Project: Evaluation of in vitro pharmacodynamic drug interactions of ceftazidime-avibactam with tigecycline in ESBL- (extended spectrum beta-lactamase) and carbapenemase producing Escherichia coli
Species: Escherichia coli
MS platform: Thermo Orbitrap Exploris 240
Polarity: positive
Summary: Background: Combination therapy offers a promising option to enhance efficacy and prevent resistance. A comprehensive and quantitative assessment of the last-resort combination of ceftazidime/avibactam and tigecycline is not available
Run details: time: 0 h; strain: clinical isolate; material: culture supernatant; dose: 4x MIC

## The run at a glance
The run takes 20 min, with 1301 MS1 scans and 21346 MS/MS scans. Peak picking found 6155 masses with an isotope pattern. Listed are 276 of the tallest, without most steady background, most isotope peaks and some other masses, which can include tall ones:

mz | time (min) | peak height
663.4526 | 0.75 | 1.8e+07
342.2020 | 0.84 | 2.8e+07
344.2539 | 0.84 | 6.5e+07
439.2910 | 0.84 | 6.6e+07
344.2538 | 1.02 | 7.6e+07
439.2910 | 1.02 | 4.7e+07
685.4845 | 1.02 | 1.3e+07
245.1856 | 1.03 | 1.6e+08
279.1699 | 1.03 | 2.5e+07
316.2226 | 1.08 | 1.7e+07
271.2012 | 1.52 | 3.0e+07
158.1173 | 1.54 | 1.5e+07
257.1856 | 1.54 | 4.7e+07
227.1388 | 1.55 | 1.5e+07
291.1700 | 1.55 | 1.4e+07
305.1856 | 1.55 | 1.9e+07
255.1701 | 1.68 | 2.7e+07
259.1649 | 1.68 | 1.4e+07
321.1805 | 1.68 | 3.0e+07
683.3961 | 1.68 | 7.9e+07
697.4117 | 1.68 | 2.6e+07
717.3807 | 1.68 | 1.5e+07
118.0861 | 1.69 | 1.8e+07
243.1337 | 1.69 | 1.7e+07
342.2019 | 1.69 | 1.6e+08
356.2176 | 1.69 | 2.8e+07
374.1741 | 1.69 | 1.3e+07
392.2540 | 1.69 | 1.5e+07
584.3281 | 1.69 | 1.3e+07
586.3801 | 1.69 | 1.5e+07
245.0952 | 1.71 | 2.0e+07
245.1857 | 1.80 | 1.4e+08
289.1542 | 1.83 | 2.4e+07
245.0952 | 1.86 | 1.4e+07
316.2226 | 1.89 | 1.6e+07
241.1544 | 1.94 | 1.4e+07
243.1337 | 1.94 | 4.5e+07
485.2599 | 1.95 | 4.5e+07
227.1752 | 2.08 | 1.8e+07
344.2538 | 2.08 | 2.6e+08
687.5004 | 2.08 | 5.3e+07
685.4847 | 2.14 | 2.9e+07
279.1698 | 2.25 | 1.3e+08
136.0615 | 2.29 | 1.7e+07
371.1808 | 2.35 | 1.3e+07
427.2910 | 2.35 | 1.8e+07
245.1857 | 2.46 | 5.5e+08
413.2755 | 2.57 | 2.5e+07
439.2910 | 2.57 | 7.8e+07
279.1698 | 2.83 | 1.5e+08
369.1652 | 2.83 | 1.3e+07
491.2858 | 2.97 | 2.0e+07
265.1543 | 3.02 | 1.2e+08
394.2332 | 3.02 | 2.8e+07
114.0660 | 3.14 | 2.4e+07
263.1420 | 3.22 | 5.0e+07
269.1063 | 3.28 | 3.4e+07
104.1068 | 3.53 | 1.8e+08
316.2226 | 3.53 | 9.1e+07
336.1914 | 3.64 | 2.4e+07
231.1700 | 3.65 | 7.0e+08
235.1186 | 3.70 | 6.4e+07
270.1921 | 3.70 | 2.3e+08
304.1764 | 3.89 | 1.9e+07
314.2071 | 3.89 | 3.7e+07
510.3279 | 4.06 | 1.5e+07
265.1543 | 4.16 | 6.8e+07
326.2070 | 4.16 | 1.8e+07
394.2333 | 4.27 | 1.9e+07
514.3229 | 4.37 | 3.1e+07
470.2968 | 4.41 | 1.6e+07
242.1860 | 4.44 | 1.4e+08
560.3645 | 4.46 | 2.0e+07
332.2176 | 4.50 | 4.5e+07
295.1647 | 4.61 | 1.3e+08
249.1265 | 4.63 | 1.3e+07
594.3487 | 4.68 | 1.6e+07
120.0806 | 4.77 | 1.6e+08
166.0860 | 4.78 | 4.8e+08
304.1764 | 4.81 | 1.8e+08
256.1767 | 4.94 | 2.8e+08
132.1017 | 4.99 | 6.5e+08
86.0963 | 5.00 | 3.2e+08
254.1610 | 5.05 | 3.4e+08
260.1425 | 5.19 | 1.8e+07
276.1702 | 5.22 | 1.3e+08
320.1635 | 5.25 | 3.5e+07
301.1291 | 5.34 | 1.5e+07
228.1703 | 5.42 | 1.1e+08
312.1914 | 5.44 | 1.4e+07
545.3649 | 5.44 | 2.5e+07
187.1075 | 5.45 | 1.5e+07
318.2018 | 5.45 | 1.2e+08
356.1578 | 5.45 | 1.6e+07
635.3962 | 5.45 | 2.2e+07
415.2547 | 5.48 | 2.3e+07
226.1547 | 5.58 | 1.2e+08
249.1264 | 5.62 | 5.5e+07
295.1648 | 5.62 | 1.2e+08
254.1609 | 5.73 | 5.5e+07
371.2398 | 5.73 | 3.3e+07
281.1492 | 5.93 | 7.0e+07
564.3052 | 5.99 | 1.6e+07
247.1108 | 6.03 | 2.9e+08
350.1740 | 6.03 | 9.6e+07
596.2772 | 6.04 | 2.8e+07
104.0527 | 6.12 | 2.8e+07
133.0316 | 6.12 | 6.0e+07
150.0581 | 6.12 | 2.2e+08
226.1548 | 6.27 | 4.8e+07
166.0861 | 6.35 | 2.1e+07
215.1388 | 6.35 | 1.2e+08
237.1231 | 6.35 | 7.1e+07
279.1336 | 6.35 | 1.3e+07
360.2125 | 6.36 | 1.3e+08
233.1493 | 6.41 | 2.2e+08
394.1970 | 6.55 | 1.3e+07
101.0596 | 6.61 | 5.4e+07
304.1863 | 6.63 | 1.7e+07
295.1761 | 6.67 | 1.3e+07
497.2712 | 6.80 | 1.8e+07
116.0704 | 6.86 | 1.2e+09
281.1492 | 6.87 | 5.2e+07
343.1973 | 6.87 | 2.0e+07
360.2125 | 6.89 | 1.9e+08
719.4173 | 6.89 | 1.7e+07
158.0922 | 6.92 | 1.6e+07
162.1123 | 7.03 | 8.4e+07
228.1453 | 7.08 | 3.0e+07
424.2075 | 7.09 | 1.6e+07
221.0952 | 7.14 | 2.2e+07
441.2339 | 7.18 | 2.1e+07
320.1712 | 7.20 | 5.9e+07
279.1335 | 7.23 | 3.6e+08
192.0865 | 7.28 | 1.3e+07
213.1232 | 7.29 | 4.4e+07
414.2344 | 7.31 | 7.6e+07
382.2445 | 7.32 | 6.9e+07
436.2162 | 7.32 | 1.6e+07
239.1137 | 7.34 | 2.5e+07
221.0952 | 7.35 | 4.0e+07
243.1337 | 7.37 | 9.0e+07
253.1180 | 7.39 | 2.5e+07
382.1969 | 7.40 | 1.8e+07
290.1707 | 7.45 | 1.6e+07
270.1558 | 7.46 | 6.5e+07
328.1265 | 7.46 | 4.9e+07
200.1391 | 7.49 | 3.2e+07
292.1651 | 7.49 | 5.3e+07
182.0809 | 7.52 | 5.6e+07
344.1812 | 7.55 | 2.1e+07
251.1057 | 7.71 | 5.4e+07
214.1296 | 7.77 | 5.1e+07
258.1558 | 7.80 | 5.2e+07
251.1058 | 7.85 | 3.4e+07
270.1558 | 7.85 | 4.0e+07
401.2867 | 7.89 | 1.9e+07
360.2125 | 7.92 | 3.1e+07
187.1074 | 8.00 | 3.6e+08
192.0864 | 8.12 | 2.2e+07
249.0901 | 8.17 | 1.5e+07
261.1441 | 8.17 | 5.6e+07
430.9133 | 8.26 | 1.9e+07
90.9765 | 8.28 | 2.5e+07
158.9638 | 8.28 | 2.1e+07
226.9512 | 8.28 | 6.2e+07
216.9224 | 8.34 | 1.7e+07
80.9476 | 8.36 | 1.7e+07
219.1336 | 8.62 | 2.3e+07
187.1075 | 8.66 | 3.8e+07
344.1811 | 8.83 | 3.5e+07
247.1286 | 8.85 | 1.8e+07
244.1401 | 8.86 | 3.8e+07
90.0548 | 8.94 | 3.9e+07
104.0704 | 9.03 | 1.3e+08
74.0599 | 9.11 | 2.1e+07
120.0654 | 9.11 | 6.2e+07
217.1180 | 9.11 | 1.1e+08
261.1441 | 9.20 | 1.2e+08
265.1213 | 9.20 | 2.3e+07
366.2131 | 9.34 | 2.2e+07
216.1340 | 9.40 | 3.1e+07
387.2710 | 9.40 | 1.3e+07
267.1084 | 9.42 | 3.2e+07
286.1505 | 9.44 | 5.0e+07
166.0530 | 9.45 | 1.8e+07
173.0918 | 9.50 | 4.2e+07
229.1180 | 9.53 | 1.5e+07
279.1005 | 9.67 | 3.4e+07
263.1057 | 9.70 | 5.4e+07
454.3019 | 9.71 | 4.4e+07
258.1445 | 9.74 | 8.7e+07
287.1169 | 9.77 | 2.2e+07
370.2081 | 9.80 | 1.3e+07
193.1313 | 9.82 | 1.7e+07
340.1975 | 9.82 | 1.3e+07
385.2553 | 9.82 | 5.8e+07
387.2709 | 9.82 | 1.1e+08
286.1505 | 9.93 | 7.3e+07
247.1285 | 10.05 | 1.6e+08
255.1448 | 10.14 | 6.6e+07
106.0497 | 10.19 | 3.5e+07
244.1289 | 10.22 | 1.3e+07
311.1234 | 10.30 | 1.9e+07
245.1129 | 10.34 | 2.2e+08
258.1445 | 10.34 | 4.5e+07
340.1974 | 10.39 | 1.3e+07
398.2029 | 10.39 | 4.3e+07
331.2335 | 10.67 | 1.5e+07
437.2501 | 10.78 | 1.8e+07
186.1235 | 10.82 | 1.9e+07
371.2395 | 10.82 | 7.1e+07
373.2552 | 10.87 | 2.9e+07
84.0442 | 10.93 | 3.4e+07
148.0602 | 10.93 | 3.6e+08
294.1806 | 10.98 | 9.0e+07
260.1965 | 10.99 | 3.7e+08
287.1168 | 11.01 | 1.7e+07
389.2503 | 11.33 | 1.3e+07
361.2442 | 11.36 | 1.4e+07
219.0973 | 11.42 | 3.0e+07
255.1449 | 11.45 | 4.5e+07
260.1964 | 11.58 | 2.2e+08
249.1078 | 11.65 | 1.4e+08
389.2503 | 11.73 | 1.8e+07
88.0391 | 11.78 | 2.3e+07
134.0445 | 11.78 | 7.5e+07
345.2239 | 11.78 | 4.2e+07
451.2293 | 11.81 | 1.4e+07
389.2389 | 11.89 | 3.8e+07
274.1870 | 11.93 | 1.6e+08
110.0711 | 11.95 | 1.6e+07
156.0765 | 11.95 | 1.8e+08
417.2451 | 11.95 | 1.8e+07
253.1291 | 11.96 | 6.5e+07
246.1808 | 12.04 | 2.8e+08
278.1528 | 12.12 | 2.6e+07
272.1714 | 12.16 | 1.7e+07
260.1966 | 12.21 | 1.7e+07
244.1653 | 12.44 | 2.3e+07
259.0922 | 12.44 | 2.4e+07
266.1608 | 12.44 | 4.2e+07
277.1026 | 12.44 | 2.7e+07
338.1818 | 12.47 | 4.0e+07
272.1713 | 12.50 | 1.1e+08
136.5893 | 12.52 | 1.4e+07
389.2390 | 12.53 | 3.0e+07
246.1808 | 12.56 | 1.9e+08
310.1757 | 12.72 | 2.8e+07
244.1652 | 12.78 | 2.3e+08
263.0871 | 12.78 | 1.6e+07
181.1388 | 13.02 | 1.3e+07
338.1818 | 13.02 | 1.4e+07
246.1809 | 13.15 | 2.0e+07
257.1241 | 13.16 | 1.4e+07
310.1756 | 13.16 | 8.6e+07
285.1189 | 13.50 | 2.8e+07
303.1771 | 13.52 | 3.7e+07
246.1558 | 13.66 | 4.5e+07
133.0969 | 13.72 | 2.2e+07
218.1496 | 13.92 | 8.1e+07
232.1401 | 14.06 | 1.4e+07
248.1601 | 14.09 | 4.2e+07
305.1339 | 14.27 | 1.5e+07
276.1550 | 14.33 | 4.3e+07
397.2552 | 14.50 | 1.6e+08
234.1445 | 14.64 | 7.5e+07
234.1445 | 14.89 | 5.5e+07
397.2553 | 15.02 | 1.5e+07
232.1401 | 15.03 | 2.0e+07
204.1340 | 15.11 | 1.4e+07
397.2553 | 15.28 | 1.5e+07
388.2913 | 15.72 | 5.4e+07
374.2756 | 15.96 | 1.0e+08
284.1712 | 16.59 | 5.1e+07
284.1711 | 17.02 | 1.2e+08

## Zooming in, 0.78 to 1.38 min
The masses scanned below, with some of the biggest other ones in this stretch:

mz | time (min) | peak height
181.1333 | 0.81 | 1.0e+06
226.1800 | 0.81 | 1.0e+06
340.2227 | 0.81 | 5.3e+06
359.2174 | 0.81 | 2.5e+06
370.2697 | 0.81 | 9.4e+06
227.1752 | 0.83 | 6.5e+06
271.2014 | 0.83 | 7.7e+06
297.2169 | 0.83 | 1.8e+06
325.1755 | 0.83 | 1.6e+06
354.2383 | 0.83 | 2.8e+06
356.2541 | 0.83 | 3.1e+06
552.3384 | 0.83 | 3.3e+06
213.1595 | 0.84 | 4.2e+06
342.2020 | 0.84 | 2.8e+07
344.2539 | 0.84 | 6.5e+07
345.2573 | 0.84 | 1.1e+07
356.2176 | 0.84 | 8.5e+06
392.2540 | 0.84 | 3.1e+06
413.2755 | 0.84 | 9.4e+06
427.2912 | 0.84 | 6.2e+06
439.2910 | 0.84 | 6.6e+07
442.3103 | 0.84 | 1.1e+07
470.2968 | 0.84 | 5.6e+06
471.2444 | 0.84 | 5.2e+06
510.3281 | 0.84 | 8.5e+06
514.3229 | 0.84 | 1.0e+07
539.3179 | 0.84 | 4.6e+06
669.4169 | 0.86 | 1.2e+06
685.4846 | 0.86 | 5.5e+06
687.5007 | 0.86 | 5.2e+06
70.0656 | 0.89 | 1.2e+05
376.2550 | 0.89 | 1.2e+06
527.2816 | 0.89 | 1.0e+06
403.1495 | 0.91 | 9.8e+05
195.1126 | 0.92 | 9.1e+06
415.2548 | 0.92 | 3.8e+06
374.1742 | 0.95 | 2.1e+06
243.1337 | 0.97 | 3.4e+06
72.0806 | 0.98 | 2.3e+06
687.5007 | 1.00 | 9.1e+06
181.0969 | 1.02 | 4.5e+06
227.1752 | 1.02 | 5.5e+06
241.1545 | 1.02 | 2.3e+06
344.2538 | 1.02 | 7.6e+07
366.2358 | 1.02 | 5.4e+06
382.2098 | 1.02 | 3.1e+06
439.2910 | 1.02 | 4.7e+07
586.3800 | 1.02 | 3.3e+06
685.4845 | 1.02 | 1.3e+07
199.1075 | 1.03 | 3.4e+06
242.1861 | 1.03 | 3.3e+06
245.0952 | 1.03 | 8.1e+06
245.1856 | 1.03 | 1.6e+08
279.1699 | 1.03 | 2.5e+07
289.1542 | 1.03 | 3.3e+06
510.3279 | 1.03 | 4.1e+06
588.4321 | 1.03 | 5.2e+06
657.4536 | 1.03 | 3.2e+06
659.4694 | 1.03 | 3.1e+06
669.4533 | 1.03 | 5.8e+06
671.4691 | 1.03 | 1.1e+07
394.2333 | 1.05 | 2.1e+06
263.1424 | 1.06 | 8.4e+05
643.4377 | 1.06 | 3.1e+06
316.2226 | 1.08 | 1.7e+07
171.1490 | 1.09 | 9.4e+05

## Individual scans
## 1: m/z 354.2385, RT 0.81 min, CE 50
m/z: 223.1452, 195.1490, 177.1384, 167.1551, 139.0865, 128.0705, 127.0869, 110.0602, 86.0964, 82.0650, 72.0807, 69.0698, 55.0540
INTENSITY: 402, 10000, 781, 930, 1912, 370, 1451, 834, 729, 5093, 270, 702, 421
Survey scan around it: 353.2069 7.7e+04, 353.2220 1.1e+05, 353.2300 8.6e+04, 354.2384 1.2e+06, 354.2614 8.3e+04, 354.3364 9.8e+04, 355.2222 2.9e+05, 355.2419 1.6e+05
Ion C18H32N3O4+, likely [M+H]+ of C18H31N3O4; structure open. Estimated probability 0.85. Class: Carboxylic acids and derivatives.
Peak formulas, by exact mass: 195.1490 = C11H19N2O+ | 177.1384 = C11H17N2+ | 139.0865 = C7H11N2O+ | 127.0869 = C6H11N2O+ | 110.0602 = C6H8NO+ | 86.0964 = C5H12N+ | 82.0650 = C5H8N+ | 69.0698 = C5H9+ | 55.0540 = C4H7+

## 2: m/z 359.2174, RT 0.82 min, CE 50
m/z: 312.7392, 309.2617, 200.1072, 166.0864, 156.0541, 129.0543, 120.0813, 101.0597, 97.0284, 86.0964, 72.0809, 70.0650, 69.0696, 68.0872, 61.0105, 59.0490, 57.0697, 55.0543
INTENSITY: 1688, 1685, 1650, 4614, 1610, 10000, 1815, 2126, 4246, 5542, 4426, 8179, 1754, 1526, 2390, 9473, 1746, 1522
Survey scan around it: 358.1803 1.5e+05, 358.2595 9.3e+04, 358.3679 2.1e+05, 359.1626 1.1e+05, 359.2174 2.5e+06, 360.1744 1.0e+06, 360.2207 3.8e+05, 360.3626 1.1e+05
Ion C17H31N2O6+, likely [M+H]+ of C17H30N2O6; structure open. Estimated probability 0.80. Class: Carboxylic acids and derivatives.
Peak formulas, by exact mass: 166.0864 = C9H12NO2+ | 129.0543 = C6H9O3+ | 120.0813 = C8H10N+ | 101.0597 = C5H9O2+ | 97.0284 = C5H5O2+ | 86.0964 = C5H12N+ | 72.0809 = C4H10N+ | 70.0650 = C4H8N+ | 69.0696 = C5H9+ | 59.0490 = C3H7O+ | 57.0697 = C4H9+ | 55.0543 = C4H7+

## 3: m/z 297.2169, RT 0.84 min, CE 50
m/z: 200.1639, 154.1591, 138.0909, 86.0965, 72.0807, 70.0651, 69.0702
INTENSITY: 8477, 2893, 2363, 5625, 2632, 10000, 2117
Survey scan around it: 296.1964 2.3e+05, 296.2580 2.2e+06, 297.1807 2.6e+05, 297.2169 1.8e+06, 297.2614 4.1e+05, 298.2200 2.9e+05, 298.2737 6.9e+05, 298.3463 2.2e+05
Composition C16H29N2O3+; not identified further. Estimated probability 0.99. Class: Carboxylic acids and derivatives.
Peak formulas, by exact mass: 200.1639 = C11H22NO2+ | 154.1591 = C10H20N+ | 138.0909 = C8H12NO+ | 86.0965 = C5H12N+ | 72.0807 = C4H10N+ | 70.0651 = C4H8N+ | 69.0702 = C5H9+

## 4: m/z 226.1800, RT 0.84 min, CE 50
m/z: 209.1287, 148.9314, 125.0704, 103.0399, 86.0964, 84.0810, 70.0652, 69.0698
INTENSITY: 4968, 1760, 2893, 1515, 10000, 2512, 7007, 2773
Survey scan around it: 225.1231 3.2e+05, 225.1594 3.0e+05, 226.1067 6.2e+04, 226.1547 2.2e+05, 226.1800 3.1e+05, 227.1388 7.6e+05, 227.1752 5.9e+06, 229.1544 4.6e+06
Composition C13H24NO2+; not identified further. This scan alone may not settle the call. Estimated probability 0.98. The spectrum may be mixed.
Peak formulas, by exact mass: 86.0964 = C5H12N+ | 84.0810 = C5H10N+ | 70.0652 = C4H8N+ | 69.0698 = C5H9+

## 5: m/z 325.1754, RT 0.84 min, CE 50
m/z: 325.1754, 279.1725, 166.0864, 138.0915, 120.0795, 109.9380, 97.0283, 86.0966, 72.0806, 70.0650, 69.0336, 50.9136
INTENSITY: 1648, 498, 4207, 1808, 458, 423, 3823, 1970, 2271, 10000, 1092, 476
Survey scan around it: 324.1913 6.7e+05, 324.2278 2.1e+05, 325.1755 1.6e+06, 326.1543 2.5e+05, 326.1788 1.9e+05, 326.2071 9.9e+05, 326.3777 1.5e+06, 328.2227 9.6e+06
Ion C16H25N2O5+, likely [M+H]+ of C16H24N2O5; structure open. Estimated probability 0.75. Class: Carboxylic acids and derivatives.
Peak formulas, by exact mass: 325.1754 = C16H25N2O5+ precursor | 166.0864 = C9H12NO2+ | 138.0915 = C8H12NO+ | 97.0283 = C5H5O2+ | 86.0966 = C5H12N+ | 72.0806 = C4H10N+ | 70.0650 = C4H8N+ | 69.0336 = C4H5O+

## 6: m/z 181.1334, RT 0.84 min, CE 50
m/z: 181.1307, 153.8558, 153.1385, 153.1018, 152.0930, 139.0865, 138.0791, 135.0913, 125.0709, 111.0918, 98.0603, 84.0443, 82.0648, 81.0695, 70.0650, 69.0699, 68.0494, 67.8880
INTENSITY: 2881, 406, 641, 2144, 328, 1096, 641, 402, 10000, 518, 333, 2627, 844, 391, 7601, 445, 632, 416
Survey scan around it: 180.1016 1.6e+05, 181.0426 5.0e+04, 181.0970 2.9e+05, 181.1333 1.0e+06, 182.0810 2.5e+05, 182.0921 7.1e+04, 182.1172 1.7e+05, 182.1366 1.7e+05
Composition C10H17N2O+; not identified further. Estimated probability 0.99.
Peak formulas, by exact mass: 153.1385 = C9H17N2+ | 153.1018 = C8H13N2O+ | 139.0865 = C7H11N2O+ | 135.0913 = C8H11N2+ | 125.0709 = C6H9N2O+ | 111.0918 = C6H11N2+ | 84.0443 = C4H6NO+ | 82.0648 = C5H8N+ | 70.0650 = C4H8N+ | 69.0699 = C5H9+ | 68.0494 = C4H6N+

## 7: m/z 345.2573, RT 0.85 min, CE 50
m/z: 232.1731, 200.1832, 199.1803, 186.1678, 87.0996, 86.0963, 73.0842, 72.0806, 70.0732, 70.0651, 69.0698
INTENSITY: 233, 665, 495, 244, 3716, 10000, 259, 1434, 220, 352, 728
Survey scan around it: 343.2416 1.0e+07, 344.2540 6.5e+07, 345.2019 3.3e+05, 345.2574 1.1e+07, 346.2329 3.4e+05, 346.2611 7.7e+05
Tentatively Leu-Ile-Val, CCC(C)C(NC(=O)C(N)CC(C)C)C(=O)NC(C(=O)O)C(C)C or a related isomer (C17H33N3O4, [M+H]+). What was isolated is the M+1 isotope of that ion. Estimated probability 0.51.

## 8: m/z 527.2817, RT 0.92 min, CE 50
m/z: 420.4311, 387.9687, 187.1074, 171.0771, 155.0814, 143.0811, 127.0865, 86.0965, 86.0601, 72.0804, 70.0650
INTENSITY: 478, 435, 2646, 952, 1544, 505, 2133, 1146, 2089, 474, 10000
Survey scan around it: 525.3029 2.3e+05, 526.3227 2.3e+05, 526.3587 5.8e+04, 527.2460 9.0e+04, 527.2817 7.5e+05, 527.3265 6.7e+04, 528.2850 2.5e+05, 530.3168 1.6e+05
Ion C23H39N6O8+, likely [M+H]+ of C23H38N6O8; structure open. Estimated probability 0.83.
Peak formulas, by exact mass: 187.1074 = C8H15N2O3+ | 171.0771 = C7H11N2O3+ | 155.0814 = C7H11N2O2+ | 143.0811 = C6H11N2O2+ | 127.0865 = C6H11N2O+ | 86.0965 = C5H12N+ | 86.0601 = C4H8NO+ | 72.0804 = C4H10N+ | 70.0650 = C4H8N+

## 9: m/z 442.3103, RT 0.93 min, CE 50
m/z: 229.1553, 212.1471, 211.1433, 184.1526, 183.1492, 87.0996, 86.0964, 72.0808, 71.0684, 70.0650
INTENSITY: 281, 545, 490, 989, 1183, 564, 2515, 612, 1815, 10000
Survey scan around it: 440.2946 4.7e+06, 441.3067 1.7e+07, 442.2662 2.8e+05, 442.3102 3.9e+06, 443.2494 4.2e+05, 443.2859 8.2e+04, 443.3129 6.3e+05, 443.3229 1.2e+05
Ion C22H41N4O5+, likely [M+H]+ of C22H40N4O5; structure open. What was isolated is the M+1 isotope of that ion. Estimated probability 0.92.

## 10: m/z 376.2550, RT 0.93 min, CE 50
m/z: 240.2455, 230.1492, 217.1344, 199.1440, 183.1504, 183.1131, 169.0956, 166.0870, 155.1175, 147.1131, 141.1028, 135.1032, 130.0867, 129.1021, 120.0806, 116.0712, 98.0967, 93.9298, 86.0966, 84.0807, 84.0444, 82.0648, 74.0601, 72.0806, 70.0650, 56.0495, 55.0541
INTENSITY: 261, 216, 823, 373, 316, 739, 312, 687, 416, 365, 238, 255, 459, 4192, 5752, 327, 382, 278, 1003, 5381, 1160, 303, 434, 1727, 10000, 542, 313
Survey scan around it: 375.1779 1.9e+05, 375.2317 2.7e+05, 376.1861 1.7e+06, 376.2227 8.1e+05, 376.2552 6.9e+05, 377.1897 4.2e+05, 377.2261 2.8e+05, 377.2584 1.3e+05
Tentative composition C16H34N5O5+. The call may need more than this one scan. Estimated probability 0.80. The spectrum may be mixed.
Peak formulas, by exact mass: 183.1131 = C9H15N2O2+ | 166.0870 = C9H12NO2+ | 155.1175 = C8H15N2O+ | 130.0867 = C6H12NO2+ | 129.1021 = C6H13N2O+ | 120.0806 = C8H10N+ | 86.0966 = C5H12N+ | 84.0807 = C5H10N+ | 84.0444 = C4H6NO+ | 74.0601 = C3H8NO+ | 72.0806 = C4H10N+ | 70.0650 = C4H8N+ | 56.0495 = C3H6N+
Candidates for C16H33N5O5 [M+H]+, with the chance of each: lysylthreonyllysine, CC(O)C(NC(=O)C(N)CCCCN)C(=O)NC(CCCCN)C(=O)O (0.15) | threonyllysyllysine, CC(O)C(N)C(=O)NC(CCCCN)C(=O)NC(CCCCN)C(=O)O (0.04) | not listed (0.81)

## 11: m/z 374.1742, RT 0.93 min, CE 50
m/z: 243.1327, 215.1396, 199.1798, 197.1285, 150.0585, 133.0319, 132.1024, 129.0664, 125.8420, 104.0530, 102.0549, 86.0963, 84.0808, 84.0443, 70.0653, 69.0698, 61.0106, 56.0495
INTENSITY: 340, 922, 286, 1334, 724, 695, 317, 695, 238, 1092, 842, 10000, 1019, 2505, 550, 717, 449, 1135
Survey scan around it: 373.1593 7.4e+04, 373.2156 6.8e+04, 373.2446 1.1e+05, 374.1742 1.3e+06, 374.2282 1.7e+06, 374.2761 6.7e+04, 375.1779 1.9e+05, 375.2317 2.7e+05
Tentatively Glu-Ile-Met, CCC(C)C(NC(=O)C(N)CCC(=O)O)C(=O)NC(CCSC)C(=O)O or a related isomer (C16H29N3O6S, [M+H-H2O]+). Estimated probability 0.50. Class: Polypeptides. The spectrum may be mixed.
Peak formulas, by exact mass: 215.1396 = C10H19N2O3+ | 197.1285 = C10H17N2O2+ | 150.0585 = C5H12NO2S+ | 133.0319 = C5H9O2S+ | 129.0664 = C5H9N2O2+ | 104.0530 = C4H10NS+ | 102.0549 = C4H8NO2+ | 86.0963 = C5H12N+ | 84.0808 = C5H10N+ | 84.0443 = C4H6NO+ | 70.0653 = C4H8N+ | 69.0698 = C5H9+ | 61.0106 = C2H5S+ | 56.0495 = C3H6N+
Candidates for C16H29N3O6S [M+H-H2O]+, with the chance of each: Glu-Ile-Met, CCC(C)C(NC(=O)C(N)CCC(=O)O)C(=O)NC(CCSC)C(=O)O (0.12) | not listed (0.88)

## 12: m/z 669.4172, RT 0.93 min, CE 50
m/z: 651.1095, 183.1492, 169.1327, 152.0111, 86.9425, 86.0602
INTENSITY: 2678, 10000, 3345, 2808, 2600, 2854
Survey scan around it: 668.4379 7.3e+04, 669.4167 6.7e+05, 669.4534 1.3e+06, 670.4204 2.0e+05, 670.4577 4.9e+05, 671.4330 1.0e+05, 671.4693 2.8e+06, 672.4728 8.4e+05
Ion C32H57N6O9+, likely [M+H]+ of C32H56N6O9; structure open. This scan alone may not settle the call. Estimated probability 0.87. The spectrum may be mixed.
Peak formulas, by exact mass: 183.1492 = C10H19N2O+ | 169.1327 = C9H17N2O+ | 152.0111 = C7H4O4+• | 86.0602 = C4H8NO+

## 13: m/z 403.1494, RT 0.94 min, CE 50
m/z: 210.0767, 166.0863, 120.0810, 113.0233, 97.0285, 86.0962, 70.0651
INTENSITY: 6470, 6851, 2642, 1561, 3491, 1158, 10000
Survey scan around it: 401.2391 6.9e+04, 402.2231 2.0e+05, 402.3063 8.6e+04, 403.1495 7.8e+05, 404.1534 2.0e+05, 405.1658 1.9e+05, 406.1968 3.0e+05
Tentative composition C20H23N2O7+. Estimated probability 0.74. Class: Carboxylic acids and derivatives.
Peak formulas, by exact mass: 210.0767 = C10H12NO4+ | 166.0863 = C9H12NO2+ | 120.0810 = C8H10N+ | 113.0233 = C5H5O3+ | 97.0285 = C5H5O2+ | 86.0962 = C5H12N+ | 70.0651 = C4H8N+

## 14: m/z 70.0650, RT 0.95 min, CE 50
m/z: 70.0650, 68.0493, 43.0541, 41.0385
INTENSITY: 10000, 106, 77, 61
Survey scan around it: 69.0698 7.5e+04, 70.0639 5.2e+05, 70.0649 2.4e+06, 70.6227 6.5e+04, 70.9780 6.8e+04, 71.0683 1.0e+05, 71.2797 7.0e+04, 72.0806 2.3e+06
Appears at about the same time as scan 13, whose fragments include this mass, so it may be a piece formed before the scan. Without that clue: Composition C4H8N+; not identified further. Estimated probability 0.99.
Peak formulas, by exact mass: 70.0650 = C4H8N+ precursor | 43.0541 = C3H7+ | 41.0385 = C3H5+

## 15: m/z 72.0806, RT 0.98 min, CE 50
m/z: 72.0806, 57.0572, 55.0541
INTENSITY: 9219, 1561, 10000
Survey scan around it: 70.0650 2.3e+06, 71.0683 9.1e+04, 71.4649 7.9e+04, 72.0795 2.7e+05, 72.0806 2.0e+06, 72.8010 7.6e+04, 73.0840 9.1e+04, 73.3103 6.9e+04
Composition C4H10N+; not identified further. Possibly formed in the source. Estimated probability 1.00.
Peak formulas, by exact mass: 72.0806 = C4H10N+ precursor | 55.0541 = C4H7+

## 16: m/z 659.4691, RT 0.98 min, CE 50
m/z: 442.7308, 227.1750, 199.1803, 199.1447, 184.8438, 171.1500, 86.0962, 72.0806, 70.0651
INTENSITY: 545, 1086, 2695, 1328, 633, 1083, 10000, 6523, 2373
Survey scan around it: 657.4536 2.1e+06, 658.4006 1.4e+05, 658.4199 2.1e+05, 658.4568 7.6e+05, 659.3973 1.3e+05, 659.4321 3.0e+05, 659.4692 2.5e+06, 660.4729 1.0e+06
Tentative composition C32H63N6O8+. Estimated probability 0.84.
Peak formulas, by exact mass: 227.1750 = C12H23N2O2+ | 199.1803 = C11H23N2O+ | 199.1447 = C10H19N2O2+ | 171.1500 = C9H19N2O+ | 86.0962 = C5H12N+ | 72.0806 = C4H10N+ | 70.0651 = C4H8N+
Candidates for C16H31N3O4 [2M+H]+, with the chance of each: Val-Leu-Val, CC(C)CC(NC(=O)C(N)C(C)C)C(=O)NC(C(=O)O)C(C)C (0.18) | Val-Val-Ile, CCC(C)C(NC(=O)C(NC(=O)C(N)C(C)C)C(C)C)C(=O)O (0.08) | Val-Ile-Val, CCC(C)C(NC(=O)C(N)C(C)C)C(=O)NC(C(=O)O)C(C)C (0.05) | Val-Val-Leu, CC(C)CC(NC(=O)C(NC(=O)C(N)C(C)C)C(C)C)C(=O)O (0.04) | not listed (0.65)

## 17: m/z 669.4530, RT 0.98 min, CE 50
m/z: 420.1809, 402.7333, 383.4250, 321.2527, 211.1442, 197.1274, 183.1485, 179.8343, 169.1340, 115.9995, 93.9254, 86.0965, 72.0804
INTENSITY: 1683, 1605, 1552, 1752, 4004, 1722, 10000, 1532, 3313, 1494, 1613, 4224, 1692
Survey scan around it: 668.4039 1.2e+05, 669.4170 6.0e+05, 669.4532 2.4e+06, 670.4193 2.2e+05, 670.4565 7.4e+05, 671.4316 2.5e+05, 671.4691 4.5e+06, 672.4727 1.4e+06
Tentative composition C33H61N6O8+. Estimated probability 0.72.
Peak formulas, by exact mass: 383.4250 = C26H55O+ | 321.2527 = C19H33N2O2+ | 211.1442 = C11H19N2O2+ | 197.1274 = C10H17N2O2+ | 183.1485 = C10H19N2O+ | 169.1340 = C9H17N2O+ | 86.0965 = C5H12N+ | 72.0804 = C4H10N+

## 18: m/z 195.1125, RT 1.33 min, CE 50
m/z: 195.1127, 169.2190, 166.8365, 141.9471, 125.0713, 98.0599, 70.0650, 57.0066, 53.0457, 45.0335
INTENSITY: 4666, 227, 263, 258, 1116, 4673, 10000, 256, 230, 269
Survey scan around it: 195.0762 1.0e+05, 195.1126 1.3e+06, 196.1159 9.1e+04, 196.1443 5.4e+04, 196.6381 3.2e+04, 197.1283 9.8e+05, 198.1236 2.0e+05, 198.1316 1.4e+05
Composition C10H15N2O2+; not identified further. Estimated probability 1.00. Class: Carboxylic acids and derivatives.
Peak formulas, by exact mass: 195.1127 = C10H15N2O2+ precursor | 125.0713 = C6H9N2O+ | 98.0599 = C5H8NO+ | 70.0650 = C4H8N+

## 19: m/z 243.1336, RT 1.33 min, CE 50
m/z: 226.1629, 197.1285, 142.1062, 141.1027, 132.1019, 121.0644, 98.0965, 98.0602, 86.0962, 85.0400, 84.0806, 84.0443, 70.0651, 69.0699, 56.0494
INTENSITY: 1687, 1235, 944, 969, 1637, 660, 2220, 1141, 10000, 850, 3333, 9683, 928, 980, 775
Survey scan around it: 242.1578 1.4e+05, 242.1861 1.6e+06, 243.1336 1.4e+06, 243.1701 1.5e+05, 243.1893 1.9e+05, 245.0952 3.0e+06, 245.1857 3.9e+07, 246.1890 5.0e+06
Composition C11H19N2O4+; not identified further. Estimated probability 1.00. Class: Carboxylic acids and derivatives.
Peak formulas, by exact mass: 197.1285 = C10H17N2O2+ | 141.1027 = C7H13N2O+ | 132.1019 = C6H14NO2+ | 121.0644 = C8H9O+ | 98.0965 = C6H12N+ | 98.0602 = C5H8NO+ | 86.0962 = C5H12N+ | 85.0400 = C3H5N2O+ | 84.0806 = C5H10N+ | 84.0443 = C4H6NO+ | 70.0651 = C4H8N+ | 69.0699 = C5H9+ | 56.0494 = C3H6N+

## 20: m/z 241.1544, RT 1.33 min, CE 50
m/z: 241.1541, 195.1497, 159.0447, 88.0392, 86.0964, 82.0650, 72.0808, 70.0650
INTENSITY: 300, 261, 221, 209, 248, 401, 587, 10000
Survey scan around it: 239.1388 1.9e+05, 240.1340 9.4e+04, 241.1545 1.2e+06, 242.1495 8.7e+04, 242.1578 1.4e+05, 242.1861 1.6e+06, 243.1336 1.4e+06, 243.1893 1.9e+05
Ion C12H21N2O3+, likely [M+H]+ of C12H20N2O3; structure open. Estimated probability 0.74. Class: Carboxylic acids and derivatives.
Peak formulas, by exact mass: 241.1541 = C12H21N2O3+ precursor | 82.0650 = C5H8N+ | 72.0808 = C4H10N+ | 70.0650 = C4H8N+
Candidates for C12H20N2O3 [M+H]+, with the chance of each: O=C(NC1(C(=O)O)CCCCC1)C1CCCN1 (0.41) | not listed (0.59)

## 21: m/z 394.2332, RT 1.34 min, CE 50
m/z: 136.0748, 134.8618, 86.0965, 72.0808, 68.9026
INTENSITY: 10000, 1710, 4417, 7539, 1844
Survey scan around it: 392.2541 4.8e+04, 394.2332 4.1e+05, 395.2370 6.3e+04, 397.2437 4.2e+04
Composition C20H32N3O5+; not identified further. Estimated probability 1.00.
Peak formulas, by exact mass: 136.0748 = C8H10NO+ | 86.0965 = C5H12N+ | 72.0808 = C4H10N+
Candidates for C20H31N3O5 [M+H]+, with the chance of each: Ile-Tyr-Val, CCC(C)C(N)C(=O)NC(Cc1ccc(O)cc1)C(=O)NC(C(=O)O)C(C)C (0.03) | Tyr-Val-Leu, CC(C)CC(NC(=O)C(NC(=O)C(N)Cc1ccc(O)cc1)C(C)C)C(=O)O (0.03) | Val-Ile-Tyr, CCC(C)C(NC(=O)C(N)C(C)C)C(=O)NC(Cc1ccc(O)cc1)C(=O)O (0.03) | Val-Tyr-Ile, CCC(C)C(NC(=O)C(Cc1ccc(O)cc1)NC(=O)C(N)C(C)C)C(=O)O (0.03) | not listed (0.88)

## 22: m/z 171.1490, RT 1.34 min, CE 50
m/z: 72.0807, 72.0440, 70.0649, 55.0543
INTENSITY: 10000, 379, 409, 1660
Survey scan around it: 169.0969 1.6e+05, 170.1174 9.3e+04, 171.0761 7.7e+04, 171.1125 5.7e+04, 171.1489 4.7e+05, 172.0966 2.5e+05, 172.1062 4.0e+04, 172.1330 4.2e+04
Composition C9H19N2O+; not identified further. Estimated probability 1.00. Class: Carboxylic acids and derivatives.
Peak formulas, by exact mass: 72.0807 = C4H10N+ | 70.0649 = C4H8N+ | 55.0543 = C4H7+
Candidates for C9H18N2O [M+H]+, with the chance of each: CC(C)C(N)C(=O)N1CCCC1 (0.10) | not listed (0.90)

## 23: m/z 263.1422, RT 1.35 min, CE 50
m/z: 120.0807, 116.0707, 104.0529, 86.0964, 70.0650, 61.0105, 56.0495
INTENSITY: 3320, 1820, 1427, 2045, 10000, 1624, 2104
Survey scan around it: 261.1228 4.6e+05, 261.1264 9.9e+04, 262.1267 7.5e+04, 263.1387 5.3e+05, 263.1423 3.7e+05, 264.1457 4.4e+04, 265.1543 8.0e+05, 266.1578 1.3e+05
Ion C11H23N2O3S+, likely [M+H]+ of C11H22N2O3S; structure open. Estimated probability 0.99. Class: Carboxylic acids and derivatives.
Peak formulas, by exact mass: 120.0807 = C8H10N+ | 116.0707 = C5H10NO2+ | 104.0529 = C4H10NS+ | 86.0964 = C5H12N+ | 70.0650 = C4H8N+ | 61.0105 = C2H5S+ | 56.0495 = C3H6N+
Candidates for C11H22N2O3S [M+H]+, with the chance of each: methionylisoleucine, CCC(C)C(NC(=O)C(N)CCSC)C(=O)O (0.42) | not listed (0.58)

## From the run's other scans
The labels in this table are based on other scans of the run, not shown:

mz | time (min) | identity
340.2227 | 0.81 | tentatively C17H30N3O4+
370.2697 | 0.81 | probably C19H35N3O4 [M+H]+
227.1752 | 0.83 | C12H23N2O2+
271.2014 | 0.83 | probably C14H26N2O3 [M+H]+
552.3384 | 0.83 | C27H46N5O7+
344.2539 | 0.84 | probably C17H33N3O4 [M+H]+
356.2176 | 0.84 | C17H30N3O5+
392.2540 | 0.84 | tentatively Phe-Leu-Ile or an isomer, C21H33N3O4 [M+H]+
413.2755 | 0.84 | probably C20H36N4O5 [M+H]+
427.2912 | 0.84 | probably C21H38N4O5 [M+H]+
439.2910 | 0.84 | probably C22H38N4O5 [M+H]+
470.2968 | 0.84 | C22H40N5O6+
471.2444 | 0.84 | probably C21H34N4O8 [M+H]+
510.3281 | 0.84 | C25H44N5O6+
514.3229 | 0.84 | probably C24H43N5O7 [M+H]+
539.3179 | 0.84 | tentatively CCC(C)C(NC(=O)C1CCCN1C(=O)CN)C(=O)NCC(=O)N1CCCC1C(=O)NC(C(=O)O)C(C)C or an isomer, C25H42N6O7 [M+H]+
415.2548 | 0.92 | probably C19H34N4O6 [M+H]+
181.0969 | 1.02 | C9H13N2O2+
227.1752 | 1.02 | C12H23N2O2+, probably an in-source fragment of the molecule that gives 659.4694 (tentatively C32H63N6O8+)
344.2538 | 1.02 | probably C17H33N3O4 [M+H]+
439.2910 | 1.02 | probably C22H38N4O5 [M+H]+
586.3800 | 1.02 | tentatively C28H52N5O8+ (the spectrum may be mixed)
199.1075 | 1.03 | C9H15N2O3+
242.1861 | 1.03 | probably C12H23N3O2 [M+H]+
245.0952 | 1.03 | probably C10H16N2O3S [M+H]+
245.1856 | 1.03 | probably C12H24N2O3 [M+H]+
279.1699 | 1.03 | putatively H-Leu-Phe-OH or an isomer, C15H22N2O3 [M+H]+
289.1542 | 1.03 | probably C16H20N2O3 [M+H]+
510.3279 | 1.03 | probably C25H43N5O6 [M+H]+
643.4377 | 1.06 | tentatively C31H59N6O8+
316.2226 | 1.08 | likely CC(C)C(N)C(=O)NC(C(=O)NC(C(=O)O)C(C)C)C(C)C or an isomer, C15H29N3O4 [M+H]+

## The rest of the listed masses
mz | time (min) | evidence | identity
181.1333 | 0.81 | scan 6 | C10H17N2O+
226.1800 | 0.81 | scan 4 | probably C13H24NO2+ (the spectrum may be mixed)
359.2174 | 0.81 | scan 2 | probably C17H30N2O6 [M+H]+
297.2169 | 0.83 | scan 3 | C16H29N2O3+
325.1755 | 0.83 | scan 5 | probably C16H24N2O5 [M+H]+
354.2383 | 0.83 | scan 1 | probably C18H31N3O4 [M+H]+
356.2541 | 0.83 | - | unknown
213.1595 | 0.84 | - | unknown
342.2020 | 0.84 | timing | probably [M+NH4]+ of the molecule that gives 325.1755 (C16H24N2O5)
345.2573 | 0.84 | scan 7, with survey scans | probably an isotope peak of 344.2539
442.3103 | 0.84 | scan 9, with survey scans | probably an isotope peak of 441.3067
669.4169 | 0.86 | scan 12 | probably C32H56N6O9 [M+H]+ (the spectrum may be mixed)
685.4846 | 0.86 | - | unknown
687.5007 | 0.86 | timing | probably [2M+H]+ of the molecule that gives 344.2539 (C17H33N3O4)
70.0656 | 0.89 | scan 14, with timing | C4H8N+, probably an in-source fragment of the molecule that gives 195.1126 (C10H15N2O2+)
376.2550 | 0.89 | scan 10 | tentatively C16H34N5O5+ (the spectrum may be mixed)
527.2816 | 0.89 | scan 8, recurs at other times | probably C23H38N6O8 [M+H]+ (perhaps background, or a peak's tail)
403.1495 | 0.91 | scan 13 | tentatively C20H23N2O7+
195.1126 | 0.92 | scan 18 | C10H15N2O2+
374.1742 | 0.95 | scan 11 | tentatively Glu-Ile-Met or an isomer, C16H29N3O6S [M+H-H2O]+ (the spectrum may be mixed)
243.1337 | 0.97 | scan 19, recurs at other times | C11H19N2O4+ (perhaps background, or a peak's tail)
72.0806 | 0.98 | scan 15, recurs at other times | C4H10N+ (perhaps background, or a peak's tail)
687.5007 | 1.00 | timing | probably [2M+H]+ of the molecule that gives 344.2538 (C17H33N3O4)
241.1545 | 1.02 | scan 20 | probably C12H20N2O3 [M+H]+
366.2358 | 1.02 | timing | probably [M+Na]+ of the molecule that gives 344.2538 (C17H33N3O4)
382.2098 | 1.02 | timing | probably [M+K]+ of the molecule that gives 344.2538 (C17H33N3O4)
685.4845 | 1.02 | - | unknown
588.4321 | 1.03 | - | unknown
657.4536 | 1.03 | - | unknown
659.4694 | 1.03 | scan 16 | tentatively C32H63N6O8+
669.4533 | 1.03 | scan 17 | tentatively C33H61N6O8+
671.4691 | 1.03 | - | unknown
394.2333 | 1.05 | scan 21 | C20H32N3O5+
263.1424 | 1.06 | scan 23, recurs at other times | probably C11H22N2O3S [M+H]+ (perhaps background, or a peak's tail)
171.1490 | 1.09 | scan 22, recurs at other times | C9H19N2O+ (perhaps background, or a peak's tail)

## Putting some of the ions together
- At 0.83 min, 2 masses probably come from one molecule, C16H24N2O5: 325.1755 [M+H]+ and 342.2020 [M+NH4]+.
- At 0.84 min, 2 masses probably come from one molecule, C17H33N3O4: 344.2539 [M+H]+ and 687.5007 [2M+H]+.
- At 1.02 min, 4 masses probably come from one molecule, C17H33N3O4: 344.2538 [M+H]+, 366.2358 [M+Na]+, 382.2098 [M+K]+ and 687.5007 [2M+H]+.